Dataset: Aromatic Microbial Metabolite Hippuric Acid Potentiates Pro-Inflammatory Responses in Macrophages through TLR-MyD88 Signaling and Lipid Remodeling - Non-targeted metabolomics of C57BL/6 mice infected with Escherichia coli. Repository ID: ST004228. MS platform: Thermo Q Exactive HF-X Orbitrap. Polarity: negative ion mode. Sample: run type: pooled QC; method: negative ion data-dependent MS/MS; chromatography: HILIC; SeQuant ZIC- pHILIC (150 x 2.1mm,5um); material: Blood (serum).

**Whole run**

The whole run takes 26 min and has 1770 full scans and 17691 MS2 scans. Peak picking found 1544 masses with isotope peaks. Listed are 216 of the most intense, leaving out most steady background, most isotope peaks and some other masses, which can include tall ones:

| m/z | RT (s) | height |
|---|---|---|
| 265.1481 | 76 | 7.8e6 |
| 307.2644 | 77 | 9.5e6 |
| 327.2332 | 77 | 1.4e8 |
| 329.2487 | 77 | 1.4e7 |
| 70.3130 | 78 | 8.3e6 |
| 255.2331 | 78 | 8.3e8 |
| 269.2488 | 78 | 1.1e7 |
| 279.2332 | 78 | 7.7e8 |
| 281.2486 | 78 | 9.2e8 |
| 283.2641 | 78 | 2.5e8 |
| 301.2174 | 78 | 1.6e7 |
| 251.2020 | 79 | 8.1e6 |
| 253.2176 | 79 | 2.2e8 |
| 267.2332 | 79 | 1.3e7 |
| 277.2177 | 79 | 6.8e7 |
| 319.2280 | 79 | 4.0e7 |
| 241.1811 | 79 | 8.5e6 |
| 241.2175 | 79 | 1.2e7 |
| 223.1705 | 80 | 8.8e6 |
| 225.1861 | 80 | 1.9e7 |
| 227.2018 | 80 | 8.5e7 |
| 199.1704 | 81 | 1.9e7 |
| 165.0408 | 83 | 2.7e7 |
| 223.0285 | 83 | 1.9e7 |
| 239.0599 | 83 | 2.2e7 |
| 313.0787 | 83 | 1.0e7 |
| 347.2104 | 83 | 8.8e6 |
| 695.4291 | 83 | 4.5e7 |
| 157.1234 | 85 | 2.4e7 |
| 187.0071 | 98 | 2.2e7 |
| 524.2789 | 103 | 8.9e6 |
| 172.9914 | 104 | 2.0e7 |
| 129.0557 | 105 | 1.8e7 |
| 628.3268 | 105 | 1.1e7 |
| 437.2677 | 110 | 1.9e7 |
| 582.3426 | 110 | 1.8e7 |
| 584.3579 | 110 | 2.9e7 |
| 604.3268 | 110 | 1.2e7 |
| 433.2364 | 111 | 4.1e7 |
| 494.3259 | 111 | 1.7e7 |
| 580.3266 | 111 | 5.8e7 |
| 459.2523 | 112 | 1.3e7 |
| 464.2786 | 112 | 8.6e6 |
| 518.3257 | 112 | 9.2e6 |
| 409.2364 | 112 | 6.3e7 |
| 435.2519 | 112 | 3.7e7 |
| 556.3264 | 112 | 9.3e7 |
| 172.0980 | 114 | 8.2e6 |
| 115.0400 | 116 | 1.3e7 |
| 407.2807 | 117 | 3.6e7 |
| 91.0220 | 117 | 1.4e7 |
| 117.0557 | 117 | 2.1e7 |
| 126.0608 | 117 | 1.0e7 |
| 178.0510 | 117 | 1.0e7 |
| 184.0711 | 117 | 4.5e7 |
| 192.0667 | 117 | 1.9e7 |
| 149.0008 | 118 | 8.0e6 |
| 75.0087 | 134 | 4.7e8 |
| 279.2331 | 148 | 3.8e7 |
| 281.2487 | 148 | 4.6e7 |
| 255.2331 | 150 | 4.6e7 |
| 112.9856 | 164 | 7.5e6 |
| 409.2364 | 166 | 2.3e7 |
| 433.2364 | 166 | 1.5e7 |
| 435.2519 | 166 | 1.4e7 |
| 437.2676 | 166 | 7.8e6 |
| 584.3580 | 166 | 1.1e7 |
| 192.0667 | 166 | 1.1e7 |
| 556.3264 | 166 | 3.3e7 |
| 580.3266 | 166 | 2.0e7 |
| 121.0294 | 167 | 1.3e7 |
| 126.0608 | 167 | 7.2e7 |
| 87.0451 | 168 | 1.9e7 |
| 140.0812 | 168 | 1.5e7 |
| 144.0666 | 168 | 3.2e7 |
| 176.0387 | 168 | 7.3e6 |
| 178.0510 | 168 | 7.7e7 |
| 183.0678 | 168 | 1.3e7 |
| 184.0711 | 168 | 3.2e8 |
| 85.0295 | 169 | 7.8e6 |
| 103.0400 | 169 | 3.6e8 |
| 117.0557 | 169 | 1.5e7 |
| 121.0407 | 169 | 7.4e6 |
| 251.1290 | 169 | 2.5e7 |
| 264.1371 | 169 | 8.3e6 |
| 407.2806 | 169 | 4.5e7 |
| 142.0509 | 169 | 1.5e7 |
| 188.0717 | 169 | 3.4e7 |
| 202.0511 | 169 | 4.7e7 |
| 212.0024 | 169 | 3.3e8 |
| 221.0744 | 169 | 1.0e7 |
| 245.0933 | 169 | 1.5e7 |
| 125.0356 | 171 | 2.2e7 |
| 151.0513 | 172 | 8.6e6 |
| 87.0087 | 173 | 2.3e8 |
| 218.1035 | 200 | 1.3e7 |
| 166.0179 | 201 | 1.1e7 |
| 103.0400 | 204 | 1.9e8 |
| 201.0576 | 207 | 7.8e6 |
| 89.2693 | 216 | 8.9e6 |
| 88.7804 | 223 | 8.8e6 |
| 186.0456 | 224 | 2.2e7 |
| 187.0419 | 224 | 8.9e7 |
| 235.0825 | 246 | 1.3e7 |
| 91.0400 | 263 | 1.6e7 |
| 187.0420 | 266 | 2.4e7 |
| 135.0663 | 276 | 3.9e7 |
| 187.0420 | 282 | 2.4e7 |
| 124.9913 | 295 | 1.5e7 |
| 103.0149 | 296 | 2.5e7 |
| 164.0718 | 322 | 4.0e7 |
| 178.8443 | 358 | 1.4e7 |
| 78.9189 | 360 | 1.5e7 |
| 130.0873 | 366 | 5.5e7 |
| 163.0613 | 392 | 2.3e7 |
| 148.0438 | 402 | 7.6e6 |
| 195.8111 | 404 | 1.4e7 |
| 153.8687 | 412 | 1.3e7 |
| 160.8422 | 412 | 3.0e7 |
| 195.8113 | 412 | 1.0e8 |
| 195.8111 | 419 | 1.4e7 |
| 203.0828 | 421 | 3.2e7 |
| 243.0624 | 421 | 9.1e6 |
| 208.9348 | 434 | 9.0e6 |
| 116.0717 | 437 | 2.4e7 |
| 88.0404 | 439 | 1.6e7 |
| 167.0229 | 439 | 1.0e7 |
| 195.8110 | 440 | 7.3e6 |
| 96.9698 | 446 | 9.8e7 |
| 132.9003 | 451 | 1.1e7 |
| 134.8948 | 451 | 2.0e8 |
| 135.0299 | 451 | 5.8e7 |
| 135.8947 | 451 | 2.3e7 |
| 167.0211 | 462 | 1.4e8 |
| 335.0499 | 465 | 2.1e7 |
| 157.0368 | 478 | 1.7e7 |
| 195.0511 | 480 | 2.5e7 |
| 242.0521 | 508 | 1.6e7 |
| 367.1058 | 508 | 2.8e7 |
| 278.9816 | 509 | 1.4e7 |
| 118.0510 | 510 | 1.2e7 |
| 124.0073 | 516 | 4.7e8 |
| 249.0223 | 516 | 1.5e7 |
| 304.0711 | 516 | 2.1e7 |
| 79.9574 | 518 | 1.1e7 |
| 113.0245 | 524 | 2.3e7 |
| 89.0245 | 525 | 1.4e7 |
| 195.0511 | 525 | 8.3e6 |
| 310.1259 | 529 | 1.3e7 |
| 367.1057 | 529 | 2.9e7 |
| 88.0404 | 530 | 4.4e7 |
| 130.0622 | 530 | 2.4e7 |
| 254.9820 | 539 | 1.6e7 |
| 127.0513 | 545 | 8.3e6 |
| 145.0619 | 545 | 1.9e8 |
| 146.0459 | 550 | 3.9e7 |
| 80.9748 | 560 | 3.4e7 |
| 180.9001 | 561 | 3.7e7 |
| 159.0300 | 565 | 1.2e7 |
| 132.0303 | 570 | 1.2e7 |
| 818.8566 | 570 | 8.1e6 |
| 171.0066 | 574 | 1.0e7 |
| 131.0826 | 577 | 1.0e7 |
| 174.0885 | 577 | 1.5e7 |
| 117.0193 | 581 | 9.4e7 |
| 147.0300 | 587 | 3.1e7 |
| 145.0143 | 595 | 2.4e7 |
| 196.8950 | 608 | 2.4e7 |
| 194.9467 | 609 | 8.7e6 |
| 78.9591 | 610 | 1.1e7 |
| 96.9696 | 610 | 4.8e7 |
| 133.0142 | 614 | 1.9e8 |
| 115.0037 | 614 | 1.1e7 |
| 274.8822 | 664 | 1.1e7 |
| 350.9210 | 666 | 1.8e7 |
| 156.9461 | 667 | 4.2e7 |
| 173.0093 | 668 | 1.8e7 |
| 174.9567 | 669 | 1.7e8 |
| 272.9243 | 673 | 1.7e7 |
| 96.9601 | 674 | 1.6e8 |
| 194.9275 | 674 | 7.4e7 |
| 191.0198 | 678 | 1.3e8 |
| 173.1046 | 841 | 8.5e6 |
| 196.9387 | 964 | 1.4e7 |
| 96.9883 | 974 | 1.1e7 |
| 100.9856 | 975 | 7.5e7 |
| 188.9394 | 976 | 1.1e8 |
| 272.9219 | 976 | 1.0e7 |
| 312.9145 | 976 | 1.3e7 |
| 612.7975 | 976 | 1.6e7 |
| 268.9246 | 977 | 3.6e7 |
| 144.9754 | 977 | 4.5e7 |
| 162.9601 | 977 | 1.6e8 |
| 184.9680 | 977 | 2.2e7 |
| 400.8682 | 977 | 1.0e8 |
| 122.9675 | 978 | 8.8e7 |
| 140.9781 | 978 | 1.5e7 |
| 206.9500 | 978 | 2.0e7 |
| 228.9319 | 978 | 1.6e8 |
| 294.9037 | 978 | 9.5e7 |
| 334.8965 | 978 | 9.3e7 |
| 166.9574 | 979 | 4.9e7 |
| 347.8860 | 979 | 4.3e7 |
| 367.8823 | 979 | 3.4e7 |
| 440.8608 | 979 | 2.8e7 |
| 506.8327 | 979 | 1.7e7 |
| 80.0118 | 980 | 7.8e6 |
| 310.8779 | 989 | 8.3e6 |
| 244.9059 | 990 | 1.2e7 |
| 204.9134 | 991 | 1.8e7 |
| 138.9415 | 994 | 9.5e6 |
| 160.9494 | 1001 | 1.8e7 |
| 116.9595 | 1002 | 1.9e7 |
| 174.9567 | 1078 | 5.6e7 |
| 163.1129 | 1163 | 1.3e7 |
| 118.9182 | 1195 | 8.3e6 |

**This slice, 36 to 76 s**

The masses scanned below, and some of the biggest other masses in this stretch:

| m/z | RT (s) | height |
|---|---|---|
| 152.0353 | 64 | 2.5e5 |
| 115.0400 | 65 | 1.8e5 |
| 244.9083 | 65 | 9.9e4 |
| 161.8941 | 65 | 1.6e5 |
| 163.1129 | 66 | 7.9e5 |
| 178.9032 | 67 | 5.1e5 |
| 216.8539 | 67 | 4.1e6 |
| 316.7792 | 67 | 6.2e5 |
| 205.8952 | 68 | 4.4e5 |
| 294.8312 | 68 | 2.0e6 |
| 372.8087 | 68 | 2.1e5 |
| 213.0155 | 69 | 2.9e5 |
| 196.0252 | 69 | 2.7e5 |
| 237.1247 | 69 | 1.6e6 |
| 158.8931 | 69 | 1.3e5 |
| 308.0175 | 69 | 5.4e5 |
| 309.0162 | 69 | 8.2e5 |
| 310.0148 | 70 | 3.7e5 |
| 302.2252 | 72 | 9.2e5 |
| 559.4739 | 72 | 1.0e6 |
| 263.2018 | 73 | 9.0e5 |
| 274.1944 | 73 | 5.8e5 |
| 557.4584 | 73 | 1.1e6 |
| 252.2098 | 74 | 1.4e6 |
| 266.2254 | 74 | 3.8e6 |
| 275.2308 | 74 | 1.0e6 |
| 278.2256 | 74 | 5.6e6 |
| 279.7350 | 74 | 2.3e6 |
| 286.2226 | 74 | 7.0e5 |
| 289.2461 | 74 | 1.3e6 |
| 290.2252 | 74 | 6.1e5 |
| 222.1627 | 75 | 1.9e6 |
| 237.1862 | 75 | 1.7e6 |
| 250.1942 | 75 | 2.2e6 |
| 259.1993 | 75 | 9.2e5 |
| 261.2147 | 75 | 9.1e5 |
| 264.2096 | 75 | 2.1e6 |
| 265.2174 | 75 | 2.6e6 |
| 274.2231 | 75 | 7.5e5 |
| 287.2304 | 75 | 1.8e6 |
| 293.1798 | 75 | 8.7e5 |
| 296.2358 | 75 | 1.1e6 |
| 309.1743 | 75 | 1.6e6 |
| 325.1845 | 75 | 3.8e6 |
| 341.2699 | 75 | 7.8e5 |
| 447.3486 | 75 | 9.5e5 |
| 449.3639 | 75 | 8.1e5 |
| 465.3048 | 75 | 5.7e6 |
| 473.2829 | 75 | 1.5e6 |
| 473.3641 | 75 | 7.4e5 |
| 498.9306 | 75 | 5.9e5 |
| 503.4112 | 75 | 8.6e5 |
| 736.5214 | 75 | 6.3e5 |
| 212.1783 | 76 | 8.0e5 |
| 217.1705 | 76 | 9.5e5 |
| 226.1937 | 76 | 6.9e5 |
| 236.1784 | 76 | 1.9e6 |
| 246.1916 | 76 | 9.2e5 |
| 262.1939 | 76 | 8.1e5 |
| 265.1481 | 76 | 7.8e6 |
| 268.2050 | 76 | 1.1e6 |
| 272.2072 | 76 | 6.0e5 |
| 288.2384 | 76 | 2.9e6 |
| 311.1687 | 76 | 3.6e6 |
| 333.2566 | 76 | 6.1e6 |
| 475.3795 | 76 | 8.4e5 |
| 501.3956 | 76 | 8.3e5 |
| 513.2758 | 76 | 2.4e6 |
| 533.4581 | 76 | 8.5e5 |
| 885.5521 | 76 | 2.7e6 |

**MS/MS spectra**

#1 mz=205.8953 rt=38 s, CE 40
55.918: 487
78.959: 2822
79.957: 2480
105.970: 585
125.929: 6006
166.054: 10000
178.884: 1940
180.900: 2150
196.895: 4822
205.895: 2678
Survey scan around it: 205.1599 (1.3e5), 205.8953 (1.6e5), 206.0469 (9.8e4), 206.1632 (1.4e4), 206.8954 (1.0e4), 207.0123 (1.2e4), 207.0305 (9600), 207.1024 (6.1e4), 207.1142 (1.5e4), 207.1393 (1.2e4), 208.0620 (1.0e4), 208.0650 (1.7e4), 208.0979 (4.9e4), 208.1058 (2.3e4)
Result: Reads as inorganic or metal-containing ion.

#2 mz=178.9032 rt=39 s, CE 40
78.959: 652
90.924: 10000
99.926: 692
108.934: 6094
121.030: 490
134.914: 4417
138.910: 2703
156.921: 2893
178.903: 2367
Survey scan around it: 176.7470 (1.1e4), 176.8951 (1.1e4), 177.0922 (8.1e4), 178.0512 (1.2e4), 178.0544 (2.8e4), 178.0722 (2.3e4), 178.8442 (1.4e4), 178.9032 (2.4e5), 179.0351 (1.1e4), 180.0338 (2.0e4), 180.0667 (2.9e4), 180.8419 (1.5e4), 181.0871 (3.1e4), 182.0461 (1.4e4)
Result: Reads as inorganic or metal-containing ion.

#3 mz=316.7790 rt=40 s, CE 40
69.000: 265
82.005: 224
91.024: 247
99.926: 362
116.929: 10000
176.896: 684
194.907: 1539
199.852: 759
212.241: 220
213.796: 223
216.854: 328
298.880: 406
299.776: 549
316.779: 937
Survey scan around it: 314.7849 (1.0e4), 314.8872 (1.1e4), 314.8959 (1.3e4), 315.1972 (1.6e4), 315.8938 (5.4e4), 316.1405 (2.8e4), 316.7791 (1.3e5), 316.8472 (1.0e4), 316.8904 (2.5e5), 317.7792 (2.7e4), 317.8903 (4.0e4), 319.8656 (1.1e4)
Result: Reads as inorganic or metal-containing ion. The spectrum may be mixed.

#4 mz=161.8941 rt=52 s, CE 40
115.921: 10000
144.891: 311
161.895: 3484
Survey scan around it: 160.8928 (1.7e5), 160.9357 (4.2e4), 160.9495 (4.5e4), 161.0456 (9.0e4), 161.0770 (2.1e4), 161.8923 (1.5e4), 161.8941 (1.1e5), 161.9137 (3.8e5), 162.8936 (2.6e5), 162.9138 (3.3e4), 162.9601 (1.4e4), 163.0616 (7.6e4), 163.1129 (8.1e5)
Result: Reads as inorganic or metal-containing ion. The spectrum may be mixed.

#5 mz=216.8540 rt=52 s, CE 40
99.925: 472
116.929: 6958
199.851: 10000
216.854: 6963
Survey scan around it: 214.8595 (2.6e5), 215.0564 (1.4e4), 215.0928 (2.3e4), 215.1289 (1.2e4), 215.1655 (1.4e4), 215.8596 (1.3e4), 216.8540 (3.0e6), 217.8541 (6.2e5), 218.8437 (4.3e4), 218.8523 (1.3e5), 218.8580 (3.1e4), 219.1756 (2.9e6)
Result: Reads as inorganic or metal-containing ion.

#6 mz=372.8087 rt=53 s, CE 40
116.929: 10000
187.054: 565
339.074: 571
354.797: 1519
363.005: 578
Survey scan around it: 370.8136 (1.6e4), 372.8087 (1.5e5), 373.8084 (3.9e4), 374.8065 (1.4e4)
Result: Reads as inorganic or metal-containing ion.

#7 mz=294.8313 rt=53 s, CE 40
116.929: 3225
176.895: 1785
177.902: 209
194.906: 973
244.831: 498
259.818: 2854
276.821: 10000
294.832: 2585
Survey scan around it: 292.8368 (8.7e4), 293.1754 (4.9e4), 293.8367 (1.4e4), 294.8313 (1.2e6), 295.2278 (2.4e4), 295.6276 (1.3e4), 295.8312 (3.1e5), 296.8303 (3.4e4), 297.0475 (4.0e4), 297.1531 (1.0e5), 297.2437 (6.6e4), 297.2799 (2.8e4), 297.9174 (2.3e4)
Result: Reads as inorganic or metal-containing ion.

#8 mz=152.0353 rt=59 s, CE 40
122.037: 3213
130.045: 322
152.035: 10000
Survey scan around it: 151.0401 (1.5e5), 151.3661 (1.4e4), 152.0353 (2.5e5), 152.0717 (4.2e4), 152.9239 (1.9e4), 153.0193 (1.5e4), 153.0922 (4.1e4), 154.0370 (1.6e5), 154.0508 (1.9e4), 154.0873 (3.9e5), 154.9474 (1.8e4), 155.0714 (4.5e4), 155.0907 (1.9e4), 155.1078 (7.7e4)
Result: The ion is C7H6NO3-. A better scan would help confirm this.

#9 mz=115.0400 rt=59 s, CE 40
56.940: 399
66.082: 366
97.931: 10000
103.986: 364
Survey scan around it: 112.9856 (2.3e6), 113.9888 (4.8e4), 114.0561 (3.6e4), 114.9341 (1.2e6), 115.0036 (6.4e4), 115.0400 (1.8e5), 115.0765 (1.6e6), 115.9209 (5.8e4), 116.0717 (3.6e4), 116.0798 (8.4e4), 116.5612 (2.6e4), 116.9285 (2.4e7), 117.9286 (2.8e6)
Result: Tentative composition C5H7O3-. The spectrum may be mixed.

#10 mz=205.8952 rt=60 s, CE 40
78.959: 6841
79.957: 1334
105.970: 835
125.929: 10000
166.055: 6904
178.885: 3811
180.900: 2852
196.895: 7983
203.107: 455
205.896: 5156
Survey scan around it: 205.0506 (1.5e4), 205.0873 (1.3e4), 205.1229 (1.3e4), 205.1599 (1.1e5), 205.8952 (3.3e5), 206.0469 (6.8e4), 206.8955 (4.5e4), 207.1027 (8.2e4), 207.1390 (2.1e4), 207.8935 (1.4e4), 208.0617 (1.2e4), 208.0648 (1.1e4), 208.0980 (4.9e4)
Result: Reads as inorganic or metal-containing ion.

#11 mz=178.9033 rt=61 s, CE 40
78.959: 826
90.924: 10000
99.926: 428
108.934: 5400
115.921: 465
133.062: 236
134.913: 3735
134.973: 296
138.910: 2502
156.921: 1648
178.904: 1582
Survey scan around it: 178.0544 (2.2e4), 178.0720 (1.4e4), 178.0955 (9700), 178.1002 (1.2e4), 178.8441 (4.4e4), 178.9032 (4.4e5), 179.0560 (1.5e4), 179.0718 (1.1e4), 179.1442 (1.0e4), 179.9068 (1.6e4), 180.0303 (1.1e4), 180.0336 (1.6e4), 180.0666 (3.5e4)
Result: Reads as inorganic or metal-containing ion.

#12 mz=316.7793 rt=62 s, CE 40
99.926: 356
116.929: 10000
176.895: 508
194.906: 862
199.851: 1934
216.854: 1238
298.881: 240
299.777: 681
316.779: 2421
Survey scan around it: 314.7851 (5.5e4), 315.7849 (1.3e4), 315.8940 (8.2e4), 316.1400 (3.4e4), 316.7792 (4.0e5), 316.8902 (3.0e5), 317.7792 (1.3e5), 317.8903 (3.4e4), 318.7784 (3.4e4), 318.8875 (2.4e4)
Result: Reads as inorganic or metal-containing ion.

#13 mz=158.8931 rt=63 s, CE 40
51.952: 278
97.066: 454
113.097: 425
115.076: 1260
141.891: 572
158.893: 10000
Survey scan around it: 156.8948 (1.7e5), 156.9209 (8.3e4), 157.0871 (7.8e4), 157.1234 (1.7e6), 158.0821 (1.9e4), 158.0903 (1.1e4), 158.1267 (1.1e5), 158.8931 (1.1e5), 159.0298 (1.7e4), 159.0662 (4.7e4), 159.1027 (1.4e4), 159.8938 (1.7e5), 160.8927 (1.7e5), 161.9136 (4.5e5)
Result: No confident match or formula.

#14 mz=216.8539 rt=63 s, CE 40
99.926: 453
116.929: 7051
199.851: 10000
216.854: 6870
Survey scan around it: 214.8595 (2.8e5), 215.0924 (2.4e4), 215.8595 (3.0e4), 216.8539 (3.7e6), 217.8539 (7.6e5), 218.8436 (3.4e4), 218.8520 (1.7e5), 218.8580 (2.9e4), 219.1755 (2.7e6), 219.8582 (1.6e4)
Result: Reads as inorganic or metal-containing ion.

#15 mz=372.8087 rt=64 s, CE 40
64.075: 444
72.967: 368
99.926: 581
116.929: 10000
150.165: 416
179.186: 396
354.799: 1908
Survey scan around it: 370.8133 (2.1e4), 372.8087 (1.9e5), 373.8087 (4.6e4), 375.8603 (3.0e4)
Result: Reads as inorganic or metal-containing ion.

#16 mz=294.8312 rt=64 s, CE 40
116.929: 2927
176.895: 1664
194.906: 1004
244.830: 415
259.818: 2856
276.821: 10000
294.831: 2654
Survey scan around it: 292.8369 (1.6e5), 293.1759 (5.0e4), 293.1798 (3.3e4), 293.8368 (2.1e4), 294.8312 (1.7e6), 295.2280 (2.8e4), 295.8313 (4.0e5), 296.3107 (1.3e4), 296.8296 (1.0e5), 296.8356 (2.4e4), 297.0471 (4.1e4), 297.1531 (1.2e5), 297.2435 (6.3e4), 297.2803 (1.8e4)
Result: Reads as inorganic or metal-containing ion.

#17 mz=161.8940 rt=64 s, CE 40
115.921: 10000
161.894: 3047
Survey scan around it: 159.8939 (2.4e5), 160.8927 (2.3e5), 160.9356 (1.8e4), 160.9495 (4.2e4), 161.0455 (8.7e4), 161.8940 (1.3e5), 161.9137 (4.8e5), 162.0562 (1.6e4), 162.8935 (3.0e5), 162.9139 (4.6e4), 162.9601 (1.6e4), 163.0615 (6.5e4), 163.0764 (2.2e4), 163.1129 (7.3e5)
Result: Reads as inorganic or metal-containing ion. The spectrum may be mixed.

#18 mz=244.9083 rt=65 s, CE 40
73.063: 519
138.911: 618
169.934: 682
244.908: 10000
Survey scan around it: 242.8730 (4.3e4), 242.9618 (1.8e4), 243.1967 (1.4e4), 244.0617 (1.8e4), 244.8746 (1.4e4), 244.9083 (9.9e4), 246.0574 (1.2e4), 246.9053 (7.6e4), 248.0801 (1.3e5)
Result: Tentative composition C8Cl3N2O-.

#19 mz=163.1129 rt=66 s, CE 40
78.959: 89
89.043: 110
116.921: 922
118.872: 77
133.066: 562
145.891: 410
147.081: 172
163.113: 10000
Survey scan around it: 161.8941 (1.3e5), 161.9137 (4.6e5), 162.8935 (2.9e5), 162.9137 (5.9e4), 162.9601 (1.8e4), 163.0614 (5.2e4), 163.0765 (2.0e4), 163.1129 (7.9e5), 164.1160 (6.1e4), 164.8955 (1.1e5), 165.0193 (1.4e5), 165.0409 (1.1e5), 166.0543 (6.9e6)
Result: C11H15O-; most likely C11H16O as [M-H]-. No structure assigned.

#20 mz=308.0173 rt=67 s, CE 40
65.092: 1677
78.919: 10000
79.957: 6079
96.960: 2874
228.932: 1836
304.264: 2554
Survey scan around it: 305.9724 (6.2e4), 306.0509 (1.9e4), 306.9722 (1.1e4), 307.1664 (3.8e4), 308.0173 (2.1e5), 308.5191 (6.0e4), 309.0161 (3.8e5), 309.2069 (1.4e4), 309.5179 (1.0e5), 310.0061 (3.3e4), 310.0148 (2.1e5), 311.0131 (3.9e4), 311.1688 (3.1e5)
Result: Reads as inorganic or metal-containing ion.

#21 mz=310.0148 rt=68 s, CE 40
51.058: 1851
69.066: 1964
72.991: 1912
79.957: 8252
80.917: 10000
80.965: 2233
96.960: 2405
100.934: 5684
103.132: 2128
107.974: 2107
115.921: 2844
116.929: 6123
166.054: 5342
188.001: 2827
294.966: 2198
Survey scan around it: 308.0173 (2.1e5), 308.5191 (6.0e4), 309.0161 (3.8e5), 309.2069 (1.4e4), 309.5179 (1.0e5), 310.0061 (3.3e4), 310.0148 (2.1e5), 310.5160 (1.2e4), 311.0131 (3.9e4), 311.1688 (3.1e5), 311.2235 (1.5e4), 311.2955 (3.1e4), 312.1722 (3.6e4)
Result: Reads as inorganic or metal-containing ion.

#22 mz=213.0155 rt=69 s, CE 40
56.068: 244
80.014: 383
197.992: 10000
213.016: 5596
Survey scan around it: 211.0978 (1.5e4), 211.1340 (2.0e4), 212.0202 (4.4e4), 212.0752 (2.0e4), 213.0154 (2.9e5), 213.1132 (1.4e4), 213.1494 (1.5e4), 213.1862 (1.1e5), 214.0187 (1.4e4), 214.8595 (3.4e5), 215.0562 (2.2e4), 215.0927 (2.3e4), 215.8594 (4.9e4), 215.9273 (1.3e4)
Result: C7H5N2O6-; most likely C7H6N2O6 as [M-H]-. No structure assigned.

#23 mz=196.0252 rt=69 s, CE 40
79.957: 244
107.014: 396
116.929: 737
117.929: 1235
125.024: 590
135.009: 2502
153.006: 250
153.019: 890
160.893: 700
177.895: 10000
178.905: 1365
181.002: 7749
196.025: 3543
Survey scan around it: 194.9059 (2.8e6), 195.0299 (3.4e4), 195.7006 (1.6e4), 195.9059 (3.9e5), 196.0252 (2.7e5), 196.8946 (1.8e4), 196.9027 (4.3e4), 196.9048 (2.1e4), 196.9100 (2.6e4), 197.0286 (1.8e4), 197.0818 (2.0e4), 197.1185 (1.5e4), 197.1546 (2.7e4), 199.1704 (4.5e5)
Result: C8H6NO5-; most likely C8H7NO5 as [M-H]-. No structure assigned. The spectrum may be mixed.

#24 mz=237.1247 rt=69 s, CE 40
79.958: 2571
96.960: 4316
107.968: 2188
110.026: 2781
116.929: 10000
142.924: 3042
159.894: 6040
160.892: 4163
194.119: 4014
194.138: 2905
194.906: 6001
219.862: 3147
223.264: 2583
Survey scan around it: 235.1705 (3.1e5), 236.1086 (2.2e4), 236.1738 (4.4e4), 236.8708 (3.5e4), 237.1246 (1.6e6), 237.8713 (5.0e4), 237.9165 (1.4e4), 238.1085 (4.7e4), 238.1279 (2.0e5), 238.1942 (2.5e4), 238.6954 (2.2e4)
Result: C12H17N2O3-; most likely C12H18N2O3 as [M-H]-. No structure assigned. Much of the strong signal is not assigned to this ion.

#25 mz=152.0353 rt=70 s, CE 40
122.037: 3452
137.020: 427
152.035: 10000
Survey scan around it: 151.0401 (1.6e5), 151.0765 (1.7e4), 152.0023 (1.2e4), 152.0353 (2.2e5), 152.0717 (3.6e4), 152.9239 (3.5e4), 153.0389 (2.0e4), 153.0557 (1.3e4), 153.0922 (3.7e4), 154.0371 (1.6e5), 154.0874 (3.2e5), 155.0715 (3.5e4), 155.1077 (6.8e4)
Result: C7H6NO3-; most likely C7H7NO3 as [M-H]-. No structure assigned.

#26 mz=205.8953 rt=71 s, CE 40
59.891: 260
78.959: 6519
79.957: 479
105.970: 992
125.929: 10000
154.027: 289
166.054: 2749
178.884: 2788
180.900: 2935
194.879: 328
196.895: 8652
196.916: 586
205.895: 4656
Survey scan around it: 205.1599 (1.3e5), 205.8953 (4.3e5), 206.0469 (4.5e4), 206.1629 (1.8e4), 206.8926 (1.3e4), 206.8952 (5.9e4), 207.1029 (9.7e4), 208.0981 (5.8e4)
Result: Reads as inorganic or metal-containing ion.

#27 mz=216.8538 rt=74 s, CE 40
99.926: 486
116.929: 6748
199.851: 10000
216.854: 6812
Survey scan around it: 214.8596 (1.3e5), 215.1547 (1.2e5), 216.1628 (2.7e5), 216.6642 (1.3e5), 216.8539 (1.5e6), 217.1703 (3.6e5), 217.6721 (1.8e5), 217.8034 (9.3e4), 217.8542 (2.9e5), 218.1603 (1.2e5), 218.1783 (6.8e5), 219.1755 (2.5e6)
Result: Reads as inorganic or metal-containing ion.

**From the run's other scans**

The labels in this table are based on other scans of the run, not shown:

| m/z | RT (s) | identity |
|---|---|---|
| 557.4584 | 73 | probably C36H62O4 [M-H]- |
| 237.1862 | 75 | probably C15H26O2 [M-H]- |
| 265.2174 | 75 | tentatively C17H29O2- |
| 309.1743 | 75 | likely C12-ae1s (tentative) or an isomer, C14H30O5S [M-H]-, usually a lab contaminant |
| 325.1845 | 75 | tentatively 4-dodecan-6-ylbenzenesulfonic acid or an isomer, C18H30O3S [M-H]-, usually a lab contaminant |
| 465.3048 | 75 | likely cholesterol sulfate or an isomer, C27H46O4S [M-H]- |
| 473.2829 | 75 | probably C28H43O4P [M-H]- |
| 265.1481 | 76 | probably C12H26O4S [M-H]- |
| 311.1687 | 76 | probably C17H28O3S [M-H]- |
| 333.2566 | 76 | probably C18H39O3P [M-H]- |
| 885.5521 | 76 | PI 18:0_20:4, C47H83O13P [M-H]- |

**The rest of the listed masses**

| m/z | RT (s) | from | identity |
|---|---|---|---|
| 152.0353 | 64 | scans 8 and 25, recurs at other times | probably C7H7NO3 [M-H]- (perhaps background, or a peak's tail) |
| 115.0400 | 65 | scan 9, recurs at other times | tentatively C5H7O3- (the spectrum may be mixed) (perhaps background, or a peak's tail) |
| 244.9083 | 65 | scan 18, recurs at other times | tentatively C8Cl3N2O- (perhaps background, or a peak's tail) |
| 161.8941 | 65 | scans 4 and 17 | probably an inorganic or metal-containing ion |
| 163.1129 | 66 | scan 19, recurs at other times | probably C11H16O [M-H]- (perhaps background, or a peak's tail) |
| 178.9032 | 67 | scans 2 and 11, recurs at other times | probably an inorganic or metal-containing ion (perhaps background, or a peak's tail) |
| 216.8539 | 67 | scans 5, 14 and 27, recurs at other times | probably an inorganic or metal-containing ion (perhaps background, or a peak's tail) |
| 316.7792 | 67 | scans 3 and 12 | probably an inorganic or metal-containing ion |
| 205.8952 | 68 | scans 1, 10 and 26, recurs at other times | probably an inorganic or metal-containing ion (perhaps background, or a peak's tail) |
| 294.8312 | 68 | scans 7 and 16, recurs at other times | probably an inorganic or metal-containing ion (perhaps background, or a peak's tail) |
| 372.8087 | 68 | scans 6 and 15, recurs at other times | probably an inorganic or metal-containing ion (perhaps background, or a peak's tail) |
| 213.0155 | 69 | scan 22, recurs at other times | probably C7H6N2O6 [M-H]- (perhaps background, or a peak's tail) |
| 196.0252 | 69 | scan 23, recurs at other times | probably C8H7NO5 [M-H]- (the spectrum may be mixed) (perhaps background, or a peak's tail) |
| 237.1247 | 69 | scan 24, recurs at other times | probably C12H18N2O3 [M-H]- (the spectrum may be mixed) (perhaps background, or a peak's tail) |
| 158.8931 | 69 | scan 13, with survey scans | probably an isotope peak of 156.8948 |
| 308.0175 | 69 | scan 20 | probably an inorganic or metal-containing ion |
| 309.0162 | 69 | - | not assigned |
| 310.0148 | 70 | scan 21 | probably an inorganic or metal-containing ion |
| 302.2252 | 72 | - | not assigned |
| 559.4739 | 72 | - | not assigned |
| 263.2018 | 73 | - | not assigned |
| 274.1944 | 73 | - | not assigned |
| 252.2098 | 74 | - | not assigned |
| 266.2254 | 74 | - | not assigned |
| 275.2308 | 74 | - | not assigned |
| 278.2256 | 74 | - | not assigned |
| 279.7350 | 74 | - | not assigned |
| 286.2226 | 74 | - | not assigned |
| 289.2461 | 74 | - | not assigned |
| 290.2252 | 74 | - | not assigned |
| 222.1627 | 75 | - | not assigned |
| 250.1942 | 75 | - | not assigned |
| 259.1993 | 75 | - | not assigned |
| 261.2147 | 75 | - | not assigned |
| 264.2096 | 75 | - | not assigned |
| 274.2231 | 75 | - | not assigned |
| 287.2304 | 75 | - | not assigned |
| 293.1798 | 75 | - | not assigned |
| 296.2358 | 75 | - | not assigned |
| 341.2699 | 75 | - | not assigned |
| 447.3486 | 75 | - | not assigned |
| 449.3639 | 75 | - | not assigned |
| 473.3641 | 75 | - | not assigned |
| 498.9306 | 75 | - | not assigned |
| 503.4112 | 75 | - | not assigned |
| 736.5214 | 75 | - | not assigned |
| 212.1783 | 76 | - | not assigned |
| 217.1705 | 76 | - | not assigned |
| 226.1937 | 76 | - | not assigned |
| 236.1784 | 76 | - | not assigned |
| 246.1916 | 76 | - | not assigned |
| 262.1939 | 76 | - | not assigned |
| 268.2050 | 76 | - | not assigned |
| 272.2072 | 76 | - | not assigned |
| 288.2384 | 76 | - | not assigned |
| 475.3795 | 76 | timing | probably [2M-H]- of the molecule that gives 237.1862 (C15H26O2) |
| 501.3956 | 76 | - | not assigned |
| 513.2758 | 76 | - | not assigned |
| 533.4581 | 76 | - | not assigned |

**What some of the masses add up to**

- At 75 s, 2 masses probably come from one molecule, C15H26O2: 237.1862 [M-H]- and 475.3795 [2M-H]-.